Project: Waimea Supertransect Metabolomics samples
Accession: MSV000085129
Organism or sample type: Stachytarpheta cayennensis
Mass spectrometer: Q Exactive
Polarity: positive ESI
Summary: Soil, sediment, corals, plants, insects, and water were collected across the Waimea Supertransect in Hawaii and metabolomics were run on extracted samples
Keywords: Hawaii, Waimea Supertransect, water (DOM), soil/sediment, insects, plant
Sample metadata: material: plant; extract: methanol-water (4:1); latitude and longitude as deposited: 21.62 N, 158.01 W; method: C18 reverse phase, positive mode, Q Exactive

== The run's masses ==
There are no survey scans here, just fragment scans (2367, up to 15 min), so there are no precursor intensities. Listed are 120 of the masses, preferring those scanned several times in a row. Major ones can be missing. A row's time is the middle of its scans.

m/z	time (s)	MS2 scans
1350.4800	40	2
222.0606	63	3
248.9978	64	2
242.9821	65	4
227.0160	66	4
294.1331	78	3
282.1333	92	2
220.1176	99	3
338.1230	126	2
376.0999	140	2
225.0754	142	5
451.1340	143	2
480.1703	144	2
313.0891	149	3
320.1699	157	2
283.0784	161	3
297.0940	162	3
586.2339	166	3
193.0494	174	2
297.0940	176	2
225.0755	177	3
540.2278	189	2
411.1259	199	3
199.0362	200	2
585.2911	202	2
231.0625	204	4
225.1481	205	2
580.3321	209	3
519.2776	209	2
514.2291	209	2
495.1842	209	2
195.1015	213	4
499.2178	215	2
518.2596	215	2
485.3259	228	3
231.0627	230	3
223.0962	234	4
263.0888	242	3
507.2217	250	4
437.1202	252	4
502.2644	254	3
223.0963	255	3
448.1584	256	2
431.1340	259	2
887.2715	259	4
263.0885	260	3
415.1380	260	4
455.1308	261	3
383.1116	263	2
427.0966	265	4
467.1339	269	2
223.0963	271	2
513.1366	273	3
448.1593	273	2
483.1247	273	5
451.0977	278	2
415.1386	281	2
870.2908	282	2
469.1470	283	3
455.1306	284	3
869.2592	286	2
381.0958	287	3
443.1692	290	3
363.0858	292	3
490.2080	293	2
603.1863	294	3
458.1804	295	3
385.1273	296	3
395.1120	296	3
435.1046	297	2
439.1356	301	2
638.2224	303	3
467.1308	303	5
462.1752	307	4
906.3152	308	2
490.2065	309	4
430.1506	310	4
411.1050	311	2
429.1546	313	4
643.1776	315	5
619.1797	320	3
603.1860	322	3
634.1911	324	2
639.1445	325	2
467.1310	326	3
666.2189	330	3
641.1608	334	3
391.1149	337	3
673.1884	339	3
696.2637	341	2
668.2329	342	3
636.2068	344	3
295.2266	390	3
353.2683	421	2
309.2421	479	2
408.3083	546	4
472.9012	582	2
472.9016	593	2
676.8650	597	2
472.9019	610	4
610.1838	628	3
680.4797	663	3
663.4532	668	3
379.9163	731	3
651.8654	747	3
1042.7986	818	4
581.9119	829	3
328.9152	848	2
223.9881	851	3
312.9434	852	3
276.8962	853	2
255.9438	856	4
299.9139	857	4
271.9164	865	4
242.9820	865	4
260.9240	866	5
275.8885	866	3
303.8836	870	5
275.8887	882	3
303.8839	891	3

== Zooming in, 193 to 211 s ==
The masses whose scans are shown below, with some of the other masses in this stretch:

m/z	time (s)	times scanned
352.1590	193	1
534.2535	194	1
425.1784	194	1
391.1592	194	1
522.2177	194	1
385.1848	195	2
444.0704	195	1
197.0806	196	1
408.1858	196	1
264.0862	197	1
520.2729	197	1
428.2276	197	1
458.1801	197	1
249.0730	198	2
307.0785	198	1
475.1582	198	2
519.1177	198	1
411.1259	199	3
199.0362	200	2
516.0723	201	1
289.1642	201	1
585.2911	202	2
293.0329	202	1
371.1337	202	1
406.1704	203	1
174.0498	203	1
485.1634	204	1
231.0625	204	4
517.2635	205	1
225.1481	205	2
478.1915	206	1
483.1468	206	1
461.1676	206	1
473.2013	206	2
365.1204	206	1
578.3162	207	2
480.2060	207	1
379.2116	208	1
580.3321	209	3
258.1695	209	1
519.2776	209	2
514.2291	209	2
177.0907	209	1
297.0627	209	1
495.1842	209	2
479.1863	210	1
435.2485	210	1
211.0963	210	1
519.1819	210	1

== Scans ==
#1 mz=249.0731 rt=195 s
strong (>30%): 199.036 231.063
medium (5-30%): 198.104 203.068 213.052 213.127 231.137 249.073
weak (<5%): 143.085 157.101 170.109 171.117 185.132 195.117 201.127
Mass differences fit H2O to 231.063, 2 H2O to 213.052, CH2O2 to 203.068. Tentatively Genipin, COC(=O)C1=COC(O)C2C(CO)=CCC12 (C11H14O5, [M+Na]+). Likely class: Prenol lipids.
Structure candidates for C11H14O5 [M+Na]+, most likely first:
- Genipin, COC(=O)C1=COC(O)C2C(CO)=CCC12 (0.58)
- COC(=O)C1=C2CCC(C)=C2C(O)OC1O (0.07)
- other (0.35)

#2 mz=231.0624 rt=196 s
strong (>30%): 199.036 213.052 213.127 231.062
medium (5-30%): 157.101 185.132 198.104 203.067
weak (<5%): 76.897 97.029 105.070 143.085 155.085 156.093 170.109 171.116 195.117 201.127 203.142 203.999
Mass differences fit H2O to 213.052, CO to 203.067, CH4O to 199.036. Likely formula C11H12O4 ([M+Na]+, ion C11H12NaO4+). This scan alone may not settle the call.

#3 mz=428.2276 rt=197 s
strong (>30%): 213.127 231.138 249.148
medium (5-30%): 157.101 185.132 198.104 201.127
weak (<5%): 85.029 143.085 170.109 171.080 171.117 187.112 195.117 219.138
[M+NH4]+ of C21H30O8; a weak lead is Pteroside D, Cc1cc2c(c(C)c1CCOC1OC(CO)C(O)C(O)C1O)C(=O)C(C)(C)C2O or something close to it.
Structure candidates for C21H30O8 [M+NH4]+, most likely first:
- Pteroside D, Cc1cc2c(c(C)c1CCOC1OC(CO)C(O)C(O)C1O)C(=O)C(C)(C)C2O (0.31)
- Pteroside A, Cc1cc2c(c(C)c1CCOC1OC(CO)C(O)C(O)C1O)C(=O)C(C)(CO)C2 (0.24)
- Cc1cc2c(c(CO)c1CCOC1OC(CO)C(O)C(O)C1O)C(=O)C(C)C2C (0.04)
- other (0.41)

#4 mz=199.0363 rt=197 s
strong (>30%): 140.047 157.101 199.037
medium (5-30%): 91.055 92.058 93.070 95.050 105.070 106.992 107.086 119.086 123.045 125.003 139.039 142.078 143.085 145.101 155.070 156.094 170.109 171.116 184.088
Ion formula probably C10H8NaO3+. May be an in-source fragment.

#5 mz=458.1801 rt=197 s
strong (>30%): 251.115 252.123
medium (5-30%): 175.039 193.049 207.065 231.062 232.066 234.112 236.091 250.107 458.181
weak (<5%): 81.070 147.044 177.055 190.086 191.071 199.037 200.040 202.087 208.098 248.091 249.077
Ion formula probably C24H28NO8+. This scan alone may not settle the call.

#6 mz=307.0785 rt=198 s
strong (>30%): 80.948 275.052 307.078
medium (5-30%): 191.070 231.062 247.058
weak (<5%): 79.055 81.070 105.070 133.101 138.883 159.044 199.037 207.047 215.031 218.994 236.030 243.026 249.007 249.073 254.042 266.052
Mass differences fit CH4O to 275.052. Likely formula C13H16O7 ([M+Na]+, ion C13H16NaO7+).

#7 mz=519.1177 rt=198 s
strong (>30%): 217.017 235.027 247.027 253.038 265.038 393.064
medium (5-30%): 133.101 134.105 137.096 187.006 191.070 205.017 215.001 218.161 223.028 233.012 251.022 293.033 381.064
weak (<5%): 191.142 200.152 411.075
Fragments with one fitting formula: 137.096 C9H13O+, 133.101 C10H13+. Tentative formulas, best first: C22H23N4O9S+ 0.29; C21H27O13S+ 0.11. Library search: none.

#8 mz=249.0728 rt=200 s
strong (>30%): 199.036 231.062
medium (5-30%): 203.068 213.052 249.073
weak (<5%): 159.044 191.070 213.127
Mass differences fit H2O to 231.062, 2 H2O to 213.052. Tentatively Genipin, COC(=O)C1=COC(O)C2C(CO)=CCC12 (C11H14O5, [M+Na]+).
Structure candidates for C11H14O5 [M+Na]+, most likely first:
- Genipin, COC(=O)C1=COC(O)C2C(CO)=CCC12 (0.58)
- COC(=O)C1=C2CCC(C)=C2C(O)OC1O (0.07)
- other (0.35)

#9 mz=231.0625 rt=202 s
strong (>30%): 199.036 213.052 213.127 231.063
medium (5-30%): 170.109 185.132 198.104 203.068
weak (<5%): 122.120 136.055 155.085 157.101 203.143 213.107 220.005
Mass differences fit H2O to 213.052, CO to 203.068, CH4O to 199.036. Likely formula C11H12O4 ([M+Na]+, ion C11H12NaO4+). This scan alone may not settle the call.

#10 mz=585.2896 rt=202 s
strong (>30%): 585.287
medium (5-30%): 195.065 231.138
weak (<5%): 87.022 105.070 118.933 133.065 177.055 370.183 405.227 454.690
Likely formula C27H46O12 ([M+Na]+, ion C27H46NaO12+). Another ion of the same compound would help confirm this.

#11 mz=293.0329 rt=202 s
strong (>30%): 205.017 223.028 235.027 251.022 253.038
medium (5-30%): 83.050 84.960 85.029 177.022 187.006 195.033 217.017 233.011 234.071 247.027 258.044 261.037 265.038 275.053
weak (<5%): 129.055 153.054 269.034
Mass differences fit CO to 265.038, C2H2O to 251.022. Fragments with one fitting formula: 83.050 C5H7O+. Tentative formulas, best first: C10H13O8S+ 0.54. If right, neutral C10H12O8S, [M+H]+. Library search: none.

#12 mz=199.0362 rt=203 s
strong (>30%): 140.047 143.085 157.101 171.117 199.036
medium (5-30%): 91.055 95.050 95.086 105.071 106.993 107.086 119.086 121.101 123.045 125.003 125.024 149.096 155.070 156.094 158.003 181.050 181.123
Ion formula probably C10H8NaO3+. May be an in-source fragment.

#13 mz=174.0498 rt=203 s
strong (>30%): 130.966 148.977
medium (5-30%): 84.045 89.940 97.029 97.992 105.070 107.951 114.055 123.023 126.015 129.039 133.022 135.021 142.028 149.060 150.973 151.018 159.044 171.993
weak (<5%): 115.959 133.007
Formula: undetermined. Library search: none.

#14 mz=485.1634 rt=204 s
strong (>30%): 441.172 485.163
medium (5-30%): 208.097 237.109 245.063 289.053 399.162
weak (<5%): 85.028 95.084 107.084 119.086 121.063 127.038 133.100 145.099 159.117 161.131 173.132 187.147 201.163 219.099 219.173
Likely formula C20H30O12 ([M+Na]+, ion C20H30NaO12+).

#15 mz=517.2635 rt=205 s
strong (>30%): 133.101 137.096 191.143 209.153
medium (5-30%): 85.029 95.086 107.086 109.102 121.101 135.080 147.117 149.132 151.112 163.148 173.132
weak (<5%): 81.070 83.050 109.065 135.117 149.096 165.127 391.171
[M+H]+ of C25H40O11; a weak lead is Gusanlungionoside A, CC1=CC(=O)CC(C)(C)C1C=CC(C)OC1OC(CO)C(O)C(O)C1OC1OC(C)C(O)C(O)C1O or something close to it.
Structure candidates for C25H40O11 [M+H]+, most likely first:
- Gusanlungionoside A, CC1=CC(=O)CC(C)(C)C1C=CC(C)OC1OC(CO)C(O)C(O)C1OC1OC(C)C(O)C(O)C1O (0.06)
- Eriojaposide B, CC1=CC(=O)CC(C)(C)C1C=CC(C)OC1OC(COC2OC(C)C(O)C(O)C2O)C(O)C(O)C1O (0.04)
- other (0.90)

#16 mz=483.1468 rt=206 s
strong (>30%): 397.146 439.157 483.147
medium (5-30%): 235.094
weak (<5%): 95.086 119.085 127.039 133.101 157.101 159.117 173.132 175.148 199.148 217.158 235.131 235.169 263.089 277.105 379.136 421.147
Likely formula C20H28O12 ([M+Na]+, ion C20H28NaO12+).

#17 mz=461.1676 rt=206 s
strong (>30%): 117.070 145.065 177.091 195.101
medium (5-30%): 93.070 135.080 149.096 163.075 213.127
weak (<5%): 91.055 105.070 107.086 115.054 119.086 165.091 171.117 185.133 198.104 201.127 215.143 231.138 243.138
Ion formula probably C24H26N2NaO6+. Another ion of the same compound would help confirm this.

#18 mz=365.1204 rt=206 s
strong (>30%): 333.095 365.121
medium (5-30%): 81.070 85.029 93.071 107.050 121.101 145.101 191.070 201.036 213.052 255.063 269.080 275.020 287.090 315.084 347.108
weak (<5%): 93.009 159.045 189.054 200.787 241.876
Mass differences fit CH4O to 333.095. Ion formula probably C16H22NaO8+.

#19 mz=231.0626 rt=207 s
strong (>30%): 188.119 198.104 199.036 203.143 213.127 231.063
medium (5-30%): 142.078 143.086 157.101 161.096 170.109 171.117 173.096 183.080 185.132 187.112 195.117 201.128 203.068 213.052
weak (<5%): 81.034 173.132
Mass differences fit H2O to 213.052, CO to 203.068, CH4O to 199.036. Likely formula C11H12O4 ([M+Na]+, ion C11H12NaO4+). Some main peaks are unassigned, so the spectrum may be mixed.

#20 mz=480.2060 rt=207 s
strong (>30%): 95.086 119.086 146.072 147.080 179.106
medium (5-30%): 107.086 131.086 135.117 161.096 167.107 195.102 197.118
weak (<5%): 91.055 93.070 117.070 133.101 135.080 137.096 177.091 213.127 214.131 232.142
Ion formula probably C20H34NO12+.

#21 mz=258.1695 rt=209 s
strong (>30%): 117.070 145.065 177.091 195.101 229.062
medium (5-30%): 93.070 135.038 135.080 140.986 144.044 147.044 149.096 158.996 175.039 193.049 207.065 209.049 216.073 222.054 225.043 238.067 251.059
Likely formula C13H20O4 ([M+NH4]+, ion C13H24NO4+).

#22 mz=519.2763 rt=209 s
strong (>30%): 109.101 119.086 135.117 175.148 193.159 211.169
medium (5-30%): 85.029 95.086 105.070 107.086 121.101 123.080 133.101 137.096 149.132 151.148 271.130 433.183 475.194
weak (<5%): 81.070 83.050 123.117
Fragments with one fitting formula: 135.117 C10H15+, 133.101 C10H13+, 119.086 C9H11+, 109.101 C8H13+, 95.086 C7H11+. Tentative formulas, best first: C29H43O6S+ 0.12. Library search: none.

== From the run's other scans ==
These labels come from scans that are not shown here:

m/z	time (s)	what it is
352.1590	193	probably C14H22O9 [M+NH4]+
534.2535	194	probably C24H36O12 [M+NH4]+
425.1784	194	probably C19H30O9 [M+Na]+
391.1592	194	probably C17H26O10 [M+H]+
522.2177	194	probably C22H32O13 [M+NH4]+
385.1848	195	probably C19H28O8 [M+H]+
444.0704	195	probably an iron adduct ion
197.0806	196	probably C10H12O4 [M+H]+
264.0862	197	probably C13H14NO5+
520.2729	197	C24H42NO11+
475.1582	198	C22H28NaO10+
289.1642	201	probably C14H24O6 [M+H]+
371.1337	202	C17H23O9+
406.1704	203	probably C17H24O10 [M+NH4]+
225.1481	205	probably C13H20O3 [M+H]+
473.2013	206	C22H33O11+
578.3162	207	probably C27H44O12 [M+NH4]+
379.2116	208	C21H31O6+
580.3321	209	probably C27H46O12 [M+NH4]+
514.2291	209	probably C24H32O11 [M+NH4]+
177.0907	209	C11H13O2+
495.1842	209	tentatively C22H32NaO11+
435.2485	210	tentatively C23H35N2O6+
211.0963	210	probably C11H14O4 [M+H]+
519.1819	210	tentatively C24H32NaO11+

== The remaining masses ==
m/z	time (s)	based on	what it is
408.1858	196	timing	probably [M+NH4]+ of the molecule that gives 391.1592 (C17H26O10)
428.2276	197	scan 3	tentatively Pteroside D or an isomer, C21H30O8 [M+NH4]+
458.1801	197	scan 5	tentatively C24H28NO8+
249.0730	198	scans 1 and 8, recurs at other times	tentatively Genipin, C11H14O5 [M+Na]+ (perhaps background, or a peak's tail)
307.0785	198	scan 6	probably C13H16O7 [M+Na]+
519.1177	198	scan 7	not assigned
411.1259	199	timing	probably [M+Na]+ of the molecule that gives 406.1704 (C17H24O10)
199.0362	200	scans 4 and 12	tentatively C10H8NaO3+
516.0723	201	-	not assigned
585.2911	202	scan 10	probably C27H46O12 [M+Na]+
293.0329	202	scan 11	not assigned
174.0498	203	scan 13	not assigned
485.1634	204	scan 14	probably C20H30O12 [M+Na]+
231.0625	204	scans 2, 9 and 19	probably C11H12O4 [M+Na]+
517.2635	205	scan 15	tentatively Gusanlungionoside A or an isomer, C25H40O11 [M+H]+
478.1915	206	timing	probably [M+NH4]+ of the molecule that gives 483.1468 (C20H28O12)
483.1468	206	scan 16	probably C20H28O12 [M+Na]+
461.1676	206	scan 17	tentatively C24H26N2NaO6+
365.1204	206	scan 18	tentatively C16H22NaO8+
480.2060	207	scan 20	tentatively C20H34NO12+
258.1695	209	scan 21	probably C13H20O4 [M+NH4]+
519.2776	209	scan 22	not assigned
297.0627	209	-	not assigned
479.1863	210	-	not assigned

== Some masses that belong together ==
- At 194 s, 2 masses probably come from one molecule, C17H26O10: 391.1592 [M+H]+ and 408.1858 [M+NH4]+.
- At 203 s, 2 masses probably come from one molecule, C17H24O10: 406.1704 [M+NH4]+ and 411.1259 [M+Na]+.
- At 206 s, 2 masses probably come from one molecule, C20H28O12: 483.1468 [M+Na]+ and 478.1915 [M+NH4]+.